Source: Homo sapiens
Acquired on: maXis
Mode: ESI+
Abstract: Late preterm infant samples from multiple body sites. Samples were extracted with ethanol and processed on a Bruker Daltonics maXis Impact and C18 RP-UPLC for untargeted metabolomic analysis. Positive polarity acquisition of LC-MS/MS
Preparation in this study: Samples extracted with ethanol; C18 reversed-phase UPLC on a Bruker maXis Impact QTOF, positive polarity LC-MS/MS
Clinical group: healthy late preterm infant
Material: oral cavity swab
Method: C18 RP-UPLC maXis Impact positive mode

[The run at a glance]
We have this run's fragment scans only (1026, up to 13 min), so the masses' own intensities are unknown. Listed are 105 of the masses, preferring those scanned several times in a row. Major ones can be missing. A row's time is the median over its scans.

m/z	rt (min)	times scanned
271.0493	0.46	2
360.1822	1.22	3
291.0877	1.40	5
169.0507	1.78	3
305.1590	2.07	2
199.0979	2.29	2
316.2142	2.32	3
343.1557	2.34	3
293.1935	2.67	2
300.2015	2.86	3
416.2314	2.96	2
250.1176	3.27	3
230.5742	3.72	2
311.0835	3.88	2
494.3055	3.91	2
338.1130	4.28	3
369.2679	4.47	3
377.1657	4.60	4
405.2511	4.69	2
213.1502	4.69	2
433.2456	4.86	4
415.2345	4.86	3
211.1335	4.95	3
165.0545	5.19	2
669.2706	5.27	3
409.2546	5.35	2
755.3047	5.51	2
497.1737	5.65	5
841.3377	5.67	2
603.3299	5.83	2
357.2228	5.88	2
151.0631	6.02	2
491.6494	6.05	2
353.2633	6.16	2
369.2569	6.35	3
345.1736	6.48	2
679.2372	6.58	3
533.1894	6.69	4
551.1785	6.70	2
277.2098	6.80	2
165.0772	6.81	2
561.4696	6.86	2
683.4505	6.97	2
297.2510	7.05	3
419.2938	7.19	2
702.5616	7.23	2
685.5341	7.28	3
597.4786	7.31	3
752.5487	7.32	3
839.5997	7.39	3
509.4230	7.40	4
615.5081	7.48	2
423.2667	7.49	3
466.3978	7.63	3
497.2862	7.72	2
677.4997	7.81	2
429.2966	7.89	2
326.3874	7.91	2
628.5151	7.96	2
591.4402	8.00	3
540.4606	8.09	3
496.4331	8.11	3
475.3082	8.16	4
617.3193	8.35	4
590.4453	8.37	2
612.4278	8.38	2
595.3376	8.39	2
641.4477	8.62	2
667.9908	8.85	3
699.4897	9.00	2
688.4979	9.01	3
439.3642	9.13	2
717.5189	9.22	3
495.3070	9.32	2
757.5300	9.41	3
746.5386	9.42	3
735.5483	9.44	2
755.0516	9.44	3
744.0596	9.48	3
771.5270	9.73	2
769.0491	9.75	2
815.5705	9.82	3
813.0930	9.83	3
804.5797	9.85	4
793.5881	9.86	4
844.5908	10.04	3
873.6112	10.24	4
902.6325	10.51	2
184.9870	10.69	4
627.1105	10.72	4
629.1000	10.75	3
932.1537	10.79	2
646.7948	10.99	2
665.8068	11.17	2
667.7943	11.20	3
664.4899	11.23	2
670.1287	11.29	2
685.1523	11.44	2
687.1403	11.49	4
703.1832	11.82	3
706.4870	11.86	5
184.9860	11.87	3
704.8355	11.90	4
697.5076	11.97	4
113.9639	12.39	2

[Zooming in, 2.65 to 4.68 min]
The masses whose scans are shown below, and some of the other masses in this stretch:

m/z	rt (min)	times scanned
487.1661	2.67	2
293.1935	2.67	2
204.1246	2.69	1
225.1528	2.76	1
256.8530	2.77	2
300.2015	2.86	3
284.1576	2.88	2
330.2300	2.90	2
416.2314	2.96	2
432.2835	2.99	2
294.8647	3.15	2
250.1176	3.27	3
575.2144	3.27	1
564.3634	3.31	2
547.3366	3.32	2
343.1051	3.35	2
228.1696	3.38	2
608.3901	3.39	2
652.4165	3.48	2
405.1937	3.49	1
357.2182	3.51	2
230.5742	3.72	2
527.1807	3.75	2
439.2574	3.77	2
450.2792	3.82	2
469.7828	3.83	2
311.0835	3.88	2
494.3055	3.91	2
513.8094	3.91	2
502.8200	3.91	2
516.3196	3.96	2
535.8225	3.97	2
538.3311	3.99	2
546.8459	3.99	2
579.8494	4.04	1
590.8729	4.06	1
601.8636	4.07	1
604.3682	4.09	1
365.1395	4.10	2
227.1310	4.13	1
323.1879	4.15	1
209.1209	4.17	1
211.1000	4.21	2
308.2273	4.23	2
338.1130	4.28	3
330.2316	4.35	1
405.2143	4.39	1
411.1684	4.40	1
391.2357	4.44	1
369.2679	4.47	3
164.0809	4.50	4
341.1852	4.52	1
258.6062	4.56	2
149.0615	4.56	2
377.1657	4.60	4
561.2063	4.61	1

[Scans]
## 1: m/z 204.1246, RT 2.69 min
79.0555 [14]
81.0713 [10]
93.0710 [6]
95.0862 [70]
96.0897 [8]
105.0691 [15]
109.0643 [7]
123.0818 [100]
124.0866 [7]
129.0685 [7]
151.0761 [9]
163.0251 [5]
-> C9H18NO4+; most likely C9H14O4 as [M+NH4]+. No structure assigned. This scan alone may not settle the call. Confidence 0.78.
Peaks:
151.0761: C9H11O2+ (2 H2O + NH3 lost)
123.0818: C8H11O+
109.0643: C7H9O+
105.0691: C8H9+
95.0862: C7H11+
93.0710: C7H9+
81.0713: C6H9+
79.0555: C6H7+

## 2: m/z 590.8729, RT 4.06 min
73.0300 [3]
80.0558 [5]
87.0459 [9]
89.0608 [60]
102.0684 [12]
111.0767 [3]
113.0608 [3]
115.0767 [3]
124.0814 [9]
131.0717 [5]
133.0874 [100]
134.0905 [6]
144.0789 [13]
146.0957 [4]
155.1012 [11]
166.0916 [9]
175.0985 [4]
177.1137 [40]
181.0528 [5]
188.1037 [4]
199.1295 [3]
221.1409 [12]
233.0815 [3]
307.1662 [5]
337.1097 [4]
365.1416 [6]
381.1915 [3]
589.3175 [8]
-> Small ions: 89.0608 C4H9O2+, 87.0459 C4H7O2+. Possible markers: 89.0608 (polyethylene glycol unit). No confident formula. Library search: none.

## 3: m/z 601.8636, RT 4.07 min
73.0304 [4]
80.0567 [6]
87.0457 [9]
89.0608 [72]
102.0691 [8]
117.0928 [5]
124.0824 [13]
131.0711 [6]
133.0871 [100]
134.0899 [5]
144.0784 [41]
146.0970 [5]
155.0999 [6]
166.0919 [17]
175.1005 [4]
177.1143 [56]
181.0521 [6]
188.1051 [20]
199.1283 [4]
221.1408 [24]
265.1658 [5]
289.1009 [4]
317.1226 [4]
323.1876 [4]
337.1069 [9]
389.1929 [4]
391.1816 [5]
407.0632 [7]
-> Small ions: 89.0608 C4H9O2+, 87.0457 C4H7O2+. Possible markers: 89.0608 (polyethylene glycol unit). No confident formula. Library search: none.

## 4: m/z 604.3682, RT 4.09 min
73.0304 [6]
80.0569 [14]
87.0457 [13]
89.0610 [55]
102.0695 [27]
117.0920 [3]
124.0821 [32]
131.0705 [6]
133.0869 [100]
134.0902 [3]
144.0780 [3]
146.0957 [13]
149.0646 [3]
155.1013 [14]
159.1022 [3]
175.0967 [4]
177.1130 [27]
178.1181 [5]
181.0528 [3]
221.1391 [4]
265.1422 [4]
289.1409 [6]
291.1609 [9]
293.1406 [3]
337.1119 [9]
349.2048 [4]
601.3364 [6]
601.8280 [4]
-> Small ions: 89.0610 C4H9O2+, 87.0457 C4H7O2+, 73.0304 C3H5O2+. Possible markers: 89.0610 (polyethylene glycol unit). No confident formula. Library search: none.

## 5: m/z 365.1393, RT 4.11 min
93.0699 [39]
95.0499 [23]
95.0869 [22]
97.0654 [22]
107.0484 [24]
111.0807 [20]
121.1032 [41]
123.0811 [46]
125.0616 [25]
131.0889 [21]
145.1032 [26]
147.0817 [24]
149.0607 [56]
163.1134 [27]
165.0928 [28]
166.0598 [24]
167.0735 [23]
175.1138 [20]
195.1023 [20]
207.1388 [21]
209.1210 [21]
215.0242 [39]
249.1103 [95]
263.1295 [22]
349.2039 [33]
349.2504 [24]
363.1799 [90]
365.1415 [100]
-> Ion formula probably C20H22NaO5+. Another ion of the same compound would help confirm this. Confidence 0.69.
Peaks:
365.1415: C20H22NaO5+ precursor
249.1103: C12H18NaO4+
209.1210: C12H17O3+
175.1138: C12H15O+
167.0735: C9H11O3+
165.0928: C10H13O2+
163.1134: C11H15O+
149.0607: C9H9O2+
147.0817: C10H11O+
145.1032: C11H13+
125.0616: C7H9O2+
123.0811: C8H11O+
121.1032: C9H13+
97.0654: C6H9O+
95.0869: C7H11+
95.0499: C6H7O+

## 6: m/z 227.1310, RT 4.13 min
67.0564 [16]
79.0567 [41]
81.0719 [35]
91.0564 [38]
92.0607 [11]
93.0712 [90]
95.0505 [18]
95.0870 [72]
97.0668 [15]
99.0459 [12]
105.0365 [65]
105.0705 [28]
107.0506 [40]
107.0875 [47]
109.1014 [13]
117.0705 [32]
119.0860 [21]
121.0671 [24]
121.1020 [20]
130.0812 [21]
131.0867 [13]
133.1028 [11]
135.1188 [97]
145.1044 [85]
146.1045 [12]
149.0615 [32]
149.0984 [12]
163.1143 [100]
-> C12H19O4+; most likely C12H18O4 as [M+H]+. No structure assigned. This scan alone may not settle the call. Confidence 0.82.
Peaks:
163.1143: C11H15O+ (CH2O2 + H2O lost)
149.0984: C10H13O+ (C2H6O3 lost)
149.0615: C9H9O2+
135.1188: C10H15+ (C2H4O4 lost)
133.1028: C10H13+ (C2H6O4 lost)
131.0867: C10H11+
121.1020: C9H13+
121.0671: C8H9O+
119.0860: C9H11+
117.0705: C9H9+
109.1014: C8H13+
107.0875: C8H11+
107.0506: C7H7O+
105.0705: C8H9+
99.0459: C5H7O2+
97.0668: C6H9O+
95.0870: C7H11+
95.0505: C6H7O+
93.0712: C7H9+
91.0564: C7H7+
81.0719: C6H9+
79.0567: C6H7+
67.0564: C5H7+

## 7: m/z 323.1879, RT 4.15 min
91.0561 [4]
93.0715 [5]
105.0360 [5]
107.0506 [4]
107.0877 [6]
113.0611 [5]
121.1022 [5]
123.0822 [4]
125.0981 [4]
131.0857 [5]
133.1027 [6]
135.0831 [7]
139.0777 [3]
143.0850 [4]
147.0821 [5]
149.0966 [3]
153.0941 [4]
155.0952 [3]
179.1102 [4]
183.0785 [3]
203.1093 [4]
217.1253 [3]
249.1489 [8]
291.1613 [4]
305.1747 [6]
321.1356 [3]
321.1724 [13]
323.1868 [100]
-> Ion formula probably C18H27O5+. Confidence 0.53.
Peaks:
323.1868: C18H27O5+ precursor
305.1747: C18H25O4+ (H2O lost)
291.1613: C17H23O4+ (CH4O lost)
249.1489: C15H21O3+ (C3H6O2 lost)
217.1253: C14H17O2+
203.1093: C13H15O2+
149.0966: C10H13O+
147.0821: C10H11O+
143.0850: C11H11+
139.0777: C8H11O2+
135.0831: C9H11O+
133.1027: C10H13+
131.0857: C10H11+
125.0981: C8H13O+
123.0822: C8H11O+
121.1022: C9H13+
113.0611: C6H9O2+
107.0877: C8H11+
107.0506: C7H7O+
105.0360: C7H5O+
93.0715: C7H9+
91.0561: C7H7+
Ranked candidates for C18H26O5 [M+H]+:
O=C(O)CC1CCC2(CC1)OOC1(O2)C2CC3CC(C2)CC1C3: 14%
something else: 86%

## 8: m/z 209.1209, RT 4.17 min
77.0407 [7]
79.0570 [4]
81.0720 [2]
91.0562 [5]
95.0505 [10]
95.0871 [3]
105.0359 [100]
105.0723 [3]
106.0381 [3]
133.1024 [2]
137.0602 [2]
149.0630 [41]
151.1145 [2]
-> Candidate ion formulas, none certain: C9H21O3S+, score 0.42. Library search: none.

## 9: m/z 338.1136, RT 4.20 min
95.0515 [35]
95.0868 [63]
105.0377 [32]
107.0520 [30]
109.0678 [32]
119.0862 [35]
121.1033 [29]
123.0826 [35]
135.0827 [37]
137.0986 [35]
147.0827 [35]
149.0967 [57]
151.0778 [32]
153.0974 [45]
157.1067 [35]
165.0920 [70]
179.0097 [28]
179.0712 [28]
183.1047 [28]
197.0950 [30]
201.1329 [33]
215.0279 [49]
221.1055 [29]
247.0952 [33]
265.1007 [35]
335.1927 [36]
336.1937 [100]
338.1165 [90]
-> Precursor loses C2H8NO4P to 197.0950. Small ions: 121.1033 C9H13+, 95.0868 C7H11+, 95.0515 C6H7O+. No confident formula. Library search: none.

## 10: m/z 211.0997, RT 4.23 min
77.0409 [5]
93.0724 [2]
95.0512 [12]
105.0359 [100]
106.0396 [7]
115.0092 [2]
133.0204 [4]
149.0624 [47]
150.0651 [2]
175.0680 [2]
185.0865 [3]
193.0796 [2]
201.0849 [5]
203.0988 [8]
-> Candidate ion formulas, none certain: C8H19O4S+, score 0.23. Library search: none.

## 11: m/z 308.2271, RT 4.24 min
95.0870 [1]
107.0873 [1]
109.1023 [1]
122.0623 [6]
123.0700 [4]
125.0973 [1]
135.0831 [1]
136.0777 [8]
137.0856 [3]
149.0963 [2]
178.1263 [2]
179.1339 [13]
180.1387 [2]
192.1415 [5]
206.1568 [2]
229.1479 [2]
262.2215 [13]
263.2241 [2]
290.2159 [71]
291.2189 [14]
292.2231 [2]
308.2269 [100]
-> Precursor loses H2O to 290.2159, CH2O2 to 262.2215. No confident formula. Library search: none.

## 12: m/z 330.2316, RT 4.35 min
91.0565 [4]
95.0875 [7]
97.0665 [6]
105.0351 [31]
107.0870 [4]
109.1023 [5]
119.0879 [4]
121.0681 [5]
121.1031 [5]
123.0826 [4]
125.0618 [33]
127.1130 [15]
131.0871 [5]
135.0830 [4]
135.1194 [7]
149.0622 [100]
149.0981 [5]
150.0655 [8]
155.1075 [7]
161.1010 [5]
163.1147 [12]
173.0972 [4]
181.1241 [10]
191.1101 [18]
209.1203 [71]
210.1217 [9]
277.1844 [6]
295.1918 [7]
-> C17H32NO5+; most likely C17H28O5 as [M+NH4]+. No structure assigned. This scan alone may not settle the call. Confidence 0.74.
Peaks:
295.1918: C17H27O4+ (H2O + NH3 lost)
277.1844: C17H25O3+ (2 H2O + NH3 lost)
181.1241: C11H17O2+
173.0972: C12H13O+
163.1147: C11H15O+
155.1075: C9H15O2+
149.0981: C10H13O+
149.0622: C9H9O2+
135.1194: C10H15+
135.0830: C9H11O+
131.0871: C10H11+
127.1130: C8H15O+
125.0618: C7H9O2+
123.0826: C8H11O+
121.1031: C9H13+
109.1023: C8H13+
105.0351: C7H5O+
97.0665: C6H9O+
95.0875: C7H11+
91.0565: C7H7+

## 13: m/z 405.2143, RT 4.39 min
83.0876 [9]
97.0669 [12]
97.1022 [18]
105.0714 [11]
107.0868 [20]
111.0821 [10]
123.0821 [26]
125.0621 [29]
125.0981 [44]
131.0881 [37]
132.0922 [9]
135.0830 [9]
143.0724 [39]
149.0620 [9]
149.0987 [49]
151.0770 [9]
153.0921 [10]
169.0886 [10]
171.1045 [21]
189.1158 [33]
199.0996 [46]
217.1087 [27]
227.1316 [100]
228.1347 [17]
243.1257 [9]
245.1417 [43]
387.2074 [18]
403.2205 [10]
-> Ion formula probably C19H33O9+.
Peaks:
387.2074: C19H31O8+ (H2O lost)
245.1417: C12H21O5+
243.1257: C12H19O5+
227.1316: C12H19O4+
217.1087: C10H17O5+
199.0996: C10H15O4+
171.1045: C9H15O3+
169.0886: C9H13O3+
153.0921: C9H13O2+
151.0770: C9H11O2+
149.0987: C10H13O+
149.0620: C9H9O2+
143.0724: C7H11O3+
135.0830: C9H11O+
131.0881: C10H11+
125.0981: C8H13O+
125.0621: C7H9O2+
123.0821: C8H11O+
111.0821: C7H11O+
107.0868: C8H11+
105.0714: C8H9+
97.1022: C7H13+
97.0669: C6H9O+
83.0876: C6H11+

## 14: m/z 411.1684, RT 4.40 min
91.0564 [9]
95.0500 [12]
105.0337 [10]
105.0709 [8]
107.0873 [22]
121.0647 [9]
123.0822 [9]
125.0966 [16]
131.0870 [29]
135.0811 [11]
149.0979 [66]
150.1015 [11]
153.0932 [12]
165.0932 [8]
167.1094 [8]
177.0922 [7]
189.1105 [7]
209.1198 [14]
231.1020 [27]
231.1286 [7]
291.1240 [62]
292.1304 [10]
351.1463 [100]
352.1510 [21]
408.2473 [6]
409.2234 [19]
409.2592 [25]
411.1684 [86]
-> Precursor loses C2H4O2 to 351.1463. Small ions: 107.0873 C8H11+. Candidate ion formulas, none certain: C20H27O9+, score 0.16. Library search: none.

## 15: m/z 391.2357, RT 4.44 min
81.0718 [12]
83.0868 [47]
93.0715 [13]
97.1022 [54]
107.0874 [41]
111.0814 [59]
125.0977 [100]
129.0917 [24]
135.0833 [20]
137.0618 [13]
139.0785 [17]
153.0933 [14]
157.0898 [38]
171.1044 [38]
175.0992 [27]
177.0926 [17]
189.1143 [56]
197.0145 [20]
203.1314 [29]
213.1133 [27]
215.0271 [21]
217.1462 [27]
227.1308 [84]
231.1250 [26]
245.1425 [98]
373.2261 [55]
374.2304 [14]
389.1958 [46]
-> Ion formula probably C19H35O8+.
Peaks:
373.2261: C19H33O7+ (H2O lost)
245.1425: C12H21O5+
231.1250: C11H19O5+
227.1308: C12H19O4+
217.1462: C11H21O4+
213.1133: C11H17O4+
203.1314: C10H19O4+
189.1143: C9H17O4+
177.0926: C11H13O2+
175.0992: C8H15O4+
171.1044: C9H15O3+
153.0933: C9H13O2+
137.0618: C8H9O2+
135.0833: C9H11O+
129.0917: C7H13O2+
125.0977: C8H13O+
111.0814: C7H11O+
107.0874: C8H11+
97.1022: C7H13+
93.0715: C7H9+
83.0868: C6H11+
81.0718: C6H9+

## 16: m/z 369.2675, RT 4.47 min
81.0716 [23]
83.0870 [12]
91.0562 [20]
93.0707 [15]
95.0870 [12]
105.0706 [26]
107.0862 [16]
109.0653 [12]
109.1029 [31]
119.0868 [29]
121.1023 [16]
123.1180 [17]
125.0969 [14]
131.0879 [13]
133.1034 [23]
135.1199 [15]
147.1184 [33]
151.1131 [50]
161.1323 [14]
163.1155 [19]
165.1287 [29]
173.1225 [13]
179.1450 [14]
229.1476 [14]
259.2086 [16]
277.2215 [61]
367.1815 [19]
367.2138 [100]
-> C21H37O5+; most likely C21H36O5 as [M+H]+. No structure assigned. Confidence 0.80.
Peaks:
277.2215: C18H29O2+ (C3H8O3 lost)
259.2086: C18H27O+
229.1476: C12H21O4+
179.1450: C12H19O+
165.1287: C11H17O+
161.1323: C12H17+
151.1131: C10H15O+
147.1184: C11H15+
133.1034: C10H13+
131.0879: C10H11+
125.0969: C8H13O+
123.1180: C9H15+
121.1023: C9H13+
119.0868: C9H11+
109.1029: C8H13+
109.0653: C7H9O+
107.0862: C8H11+
105.0706: C8H9+
95.0870: C7H11+
93.0707: C7H9+
91.0562: C7H7+
83.0870: C6H11+
81.0716: C6H9+

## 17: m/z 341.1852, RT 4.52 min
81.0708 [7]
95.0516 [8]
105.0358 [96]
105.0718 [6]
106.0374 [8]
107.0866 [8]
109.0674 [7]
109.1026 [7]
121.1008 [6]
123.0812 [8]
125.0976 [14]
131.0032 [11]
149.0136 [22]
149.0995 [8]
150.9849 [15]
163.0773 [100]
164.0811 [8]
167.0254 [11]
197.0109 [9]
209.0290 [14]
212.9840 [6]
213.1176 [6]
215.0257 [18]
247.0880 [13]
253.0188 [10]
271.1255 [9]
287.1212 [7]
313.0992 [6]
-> Small ions: 109.1026 C8H13+, 109.0674 C7H9O+, 95.0516 C6H7O+. No confident formula. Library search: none.

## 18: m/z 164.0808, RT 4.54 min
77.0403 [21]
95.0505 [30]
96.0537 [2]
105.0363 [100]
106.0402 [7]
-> Ion formula C10H11O2+; adduct and structure open. The selected precursor is its M+1 isotope peak.

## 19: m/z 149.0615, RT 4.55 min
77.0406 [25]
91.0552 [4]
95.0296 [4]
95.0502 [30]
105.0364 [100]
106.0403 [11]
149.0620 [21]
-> Ion formula probably C9H9O2+. This scan alone may not settle the call. Much of the strong signal is not assigned to this ion.

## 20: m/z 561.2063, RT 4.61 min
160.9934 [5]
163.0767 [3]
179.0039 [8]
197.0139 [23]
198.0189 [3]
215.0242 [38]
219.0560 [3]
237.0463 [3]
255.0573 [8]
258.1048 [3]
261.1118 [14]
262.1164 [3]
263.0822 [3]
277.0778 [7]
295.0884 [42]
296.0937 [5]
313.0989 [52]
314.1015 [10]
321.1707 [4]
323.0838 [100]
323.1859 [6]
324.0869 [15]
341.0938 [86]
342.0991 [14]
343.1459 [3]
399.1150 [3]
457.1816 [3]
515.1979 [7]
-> Candidate ion formulas, none certain: C27H33N2O11+, score 0.24. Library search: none.

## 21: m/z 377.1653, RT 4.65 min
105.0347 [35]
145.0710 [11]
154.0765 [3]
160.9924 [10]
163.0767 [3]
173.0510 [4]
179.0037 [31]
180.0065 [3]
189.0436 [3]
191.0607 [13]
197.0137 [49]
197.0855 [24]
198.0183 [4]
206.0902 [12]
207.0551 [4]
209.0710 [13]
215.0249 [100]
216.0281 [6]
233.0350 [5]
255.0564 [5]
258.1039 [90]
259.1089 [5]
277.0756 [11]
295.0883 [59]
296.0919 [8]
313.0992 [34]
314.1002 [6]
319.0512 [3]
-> Candidate ion formulas, none certain: C18H25N4O3S+, score 0.18. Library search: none.

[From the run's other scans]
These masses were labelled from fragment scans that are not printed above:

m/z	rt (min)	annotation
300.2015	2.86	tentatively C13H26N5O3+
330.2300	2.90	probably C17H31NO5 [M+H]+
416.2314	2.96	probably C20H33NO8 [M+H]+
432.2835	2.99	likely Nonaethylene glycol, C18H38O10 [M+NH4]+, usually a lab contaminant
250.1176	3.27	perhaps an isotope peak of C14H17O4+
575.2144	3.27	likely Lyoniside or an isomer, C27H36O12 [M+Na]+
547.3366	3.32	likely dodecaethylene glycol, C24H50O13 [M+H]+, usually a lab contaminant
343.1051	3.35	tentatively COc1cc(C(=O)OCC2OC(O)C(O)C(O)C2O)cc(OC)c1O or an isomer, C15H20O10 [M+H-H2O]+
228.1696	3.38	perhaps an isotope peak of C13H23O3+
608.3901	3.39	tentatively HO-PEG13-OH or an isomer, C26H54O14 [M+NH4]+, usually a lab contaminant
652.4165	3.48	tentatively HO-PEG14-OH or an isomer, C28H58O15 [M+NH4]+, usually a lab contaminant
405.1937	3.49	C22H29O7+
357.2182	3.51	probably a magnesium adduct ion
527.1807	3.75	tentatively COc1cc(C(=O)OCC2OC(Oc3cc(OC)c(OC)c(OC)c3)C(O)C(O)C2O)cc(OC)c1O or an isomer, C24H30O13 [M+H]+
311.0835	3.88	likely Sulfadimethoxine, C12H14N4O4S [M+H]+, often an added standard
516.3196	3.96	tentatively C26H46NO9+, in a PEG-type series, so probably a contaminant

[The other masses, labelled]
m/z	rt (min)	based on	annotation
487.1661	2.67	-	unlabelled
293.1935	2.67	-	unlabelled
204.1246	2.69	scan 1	probably C9H14O4 [M+NH4]+
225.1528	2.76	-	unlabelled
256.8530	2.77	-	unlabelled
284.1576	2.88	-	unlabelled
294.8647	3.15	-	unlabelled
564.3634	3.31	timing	probably [M+NH4]+ of the molecule that gives 547.3366 (likely dodecaethylene glycol), usually a lab contaminant
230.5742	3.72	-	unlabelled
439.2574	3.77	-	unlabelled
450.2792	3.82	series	probably a PEG-type polymer or detergent, in a series 44.026 Da apart in neutral mass
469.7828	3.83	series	probably a PEG-type polymer or detergent, in a series 44.026 Da apart in neutral mass
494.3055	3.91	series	probably a PEG-type polymer or detergent, in a series 44.026 Da apart in neutral mass
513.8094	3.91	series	probably a PEG-type polymer or detergent, in a series 44.026 Da apart in neutral mass
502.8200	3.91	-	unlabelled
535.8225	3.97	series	probably a PEG-type polymer or detergent, in a series 44.026 Da apart in neutral mass
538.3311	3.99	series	probably a PEG-type polymer or detergent, in a series 44.026 Da apart in neutral mass
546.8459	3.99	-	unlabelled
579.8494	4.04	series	probably a PEG-type polymer or detergent, in a series 44.026 Da apart in neutral mass
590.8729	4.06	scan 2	unlabelled
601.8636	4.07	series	probably a PEG-type polymer or detergent, in a series 44.026 Da apart in neutral mass
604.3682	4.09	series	probably a PEG-type polymer or detergent, in a series 44.026 Da apart in neutral mass
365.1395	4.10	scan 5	tentatively C20H22NaO5+
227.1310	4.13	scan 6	probably C12H18O4 [M+H]+
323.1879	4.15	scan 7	tentatively C18H27O5+
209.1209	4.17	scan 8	unlabelled
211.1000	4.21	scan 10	unlabelled
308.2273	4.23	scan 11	unlabelled
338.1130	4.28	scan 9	unlabelled
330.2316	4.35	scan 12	probably C17H28O5 [M+NH4]+
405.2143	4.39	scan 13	tentatively C19H33O9+
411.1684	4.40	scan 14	unlabelled
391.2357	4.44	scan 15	tentatively C19H35O8+
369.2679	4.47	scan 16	probably C21H36O5 [M+H]+
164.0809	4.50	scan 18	perhaps an isotope peak of C10H11O2+
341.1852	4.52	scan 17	unlabelled
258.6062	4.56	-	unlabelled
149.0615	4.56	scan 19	tentatively C9H9O2+ (the spectrum may be mixed)
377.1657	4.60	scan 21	unlabelled
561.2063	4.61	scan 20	unlabelled

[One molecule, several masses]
- At 3.32 min, 2 masses probably come from one molecule, likely dodecaethylene glycol (C24H50O13), usually a lab contaminant: 547.3366 [M+H]+ and 564.3634 [M+NH4]+.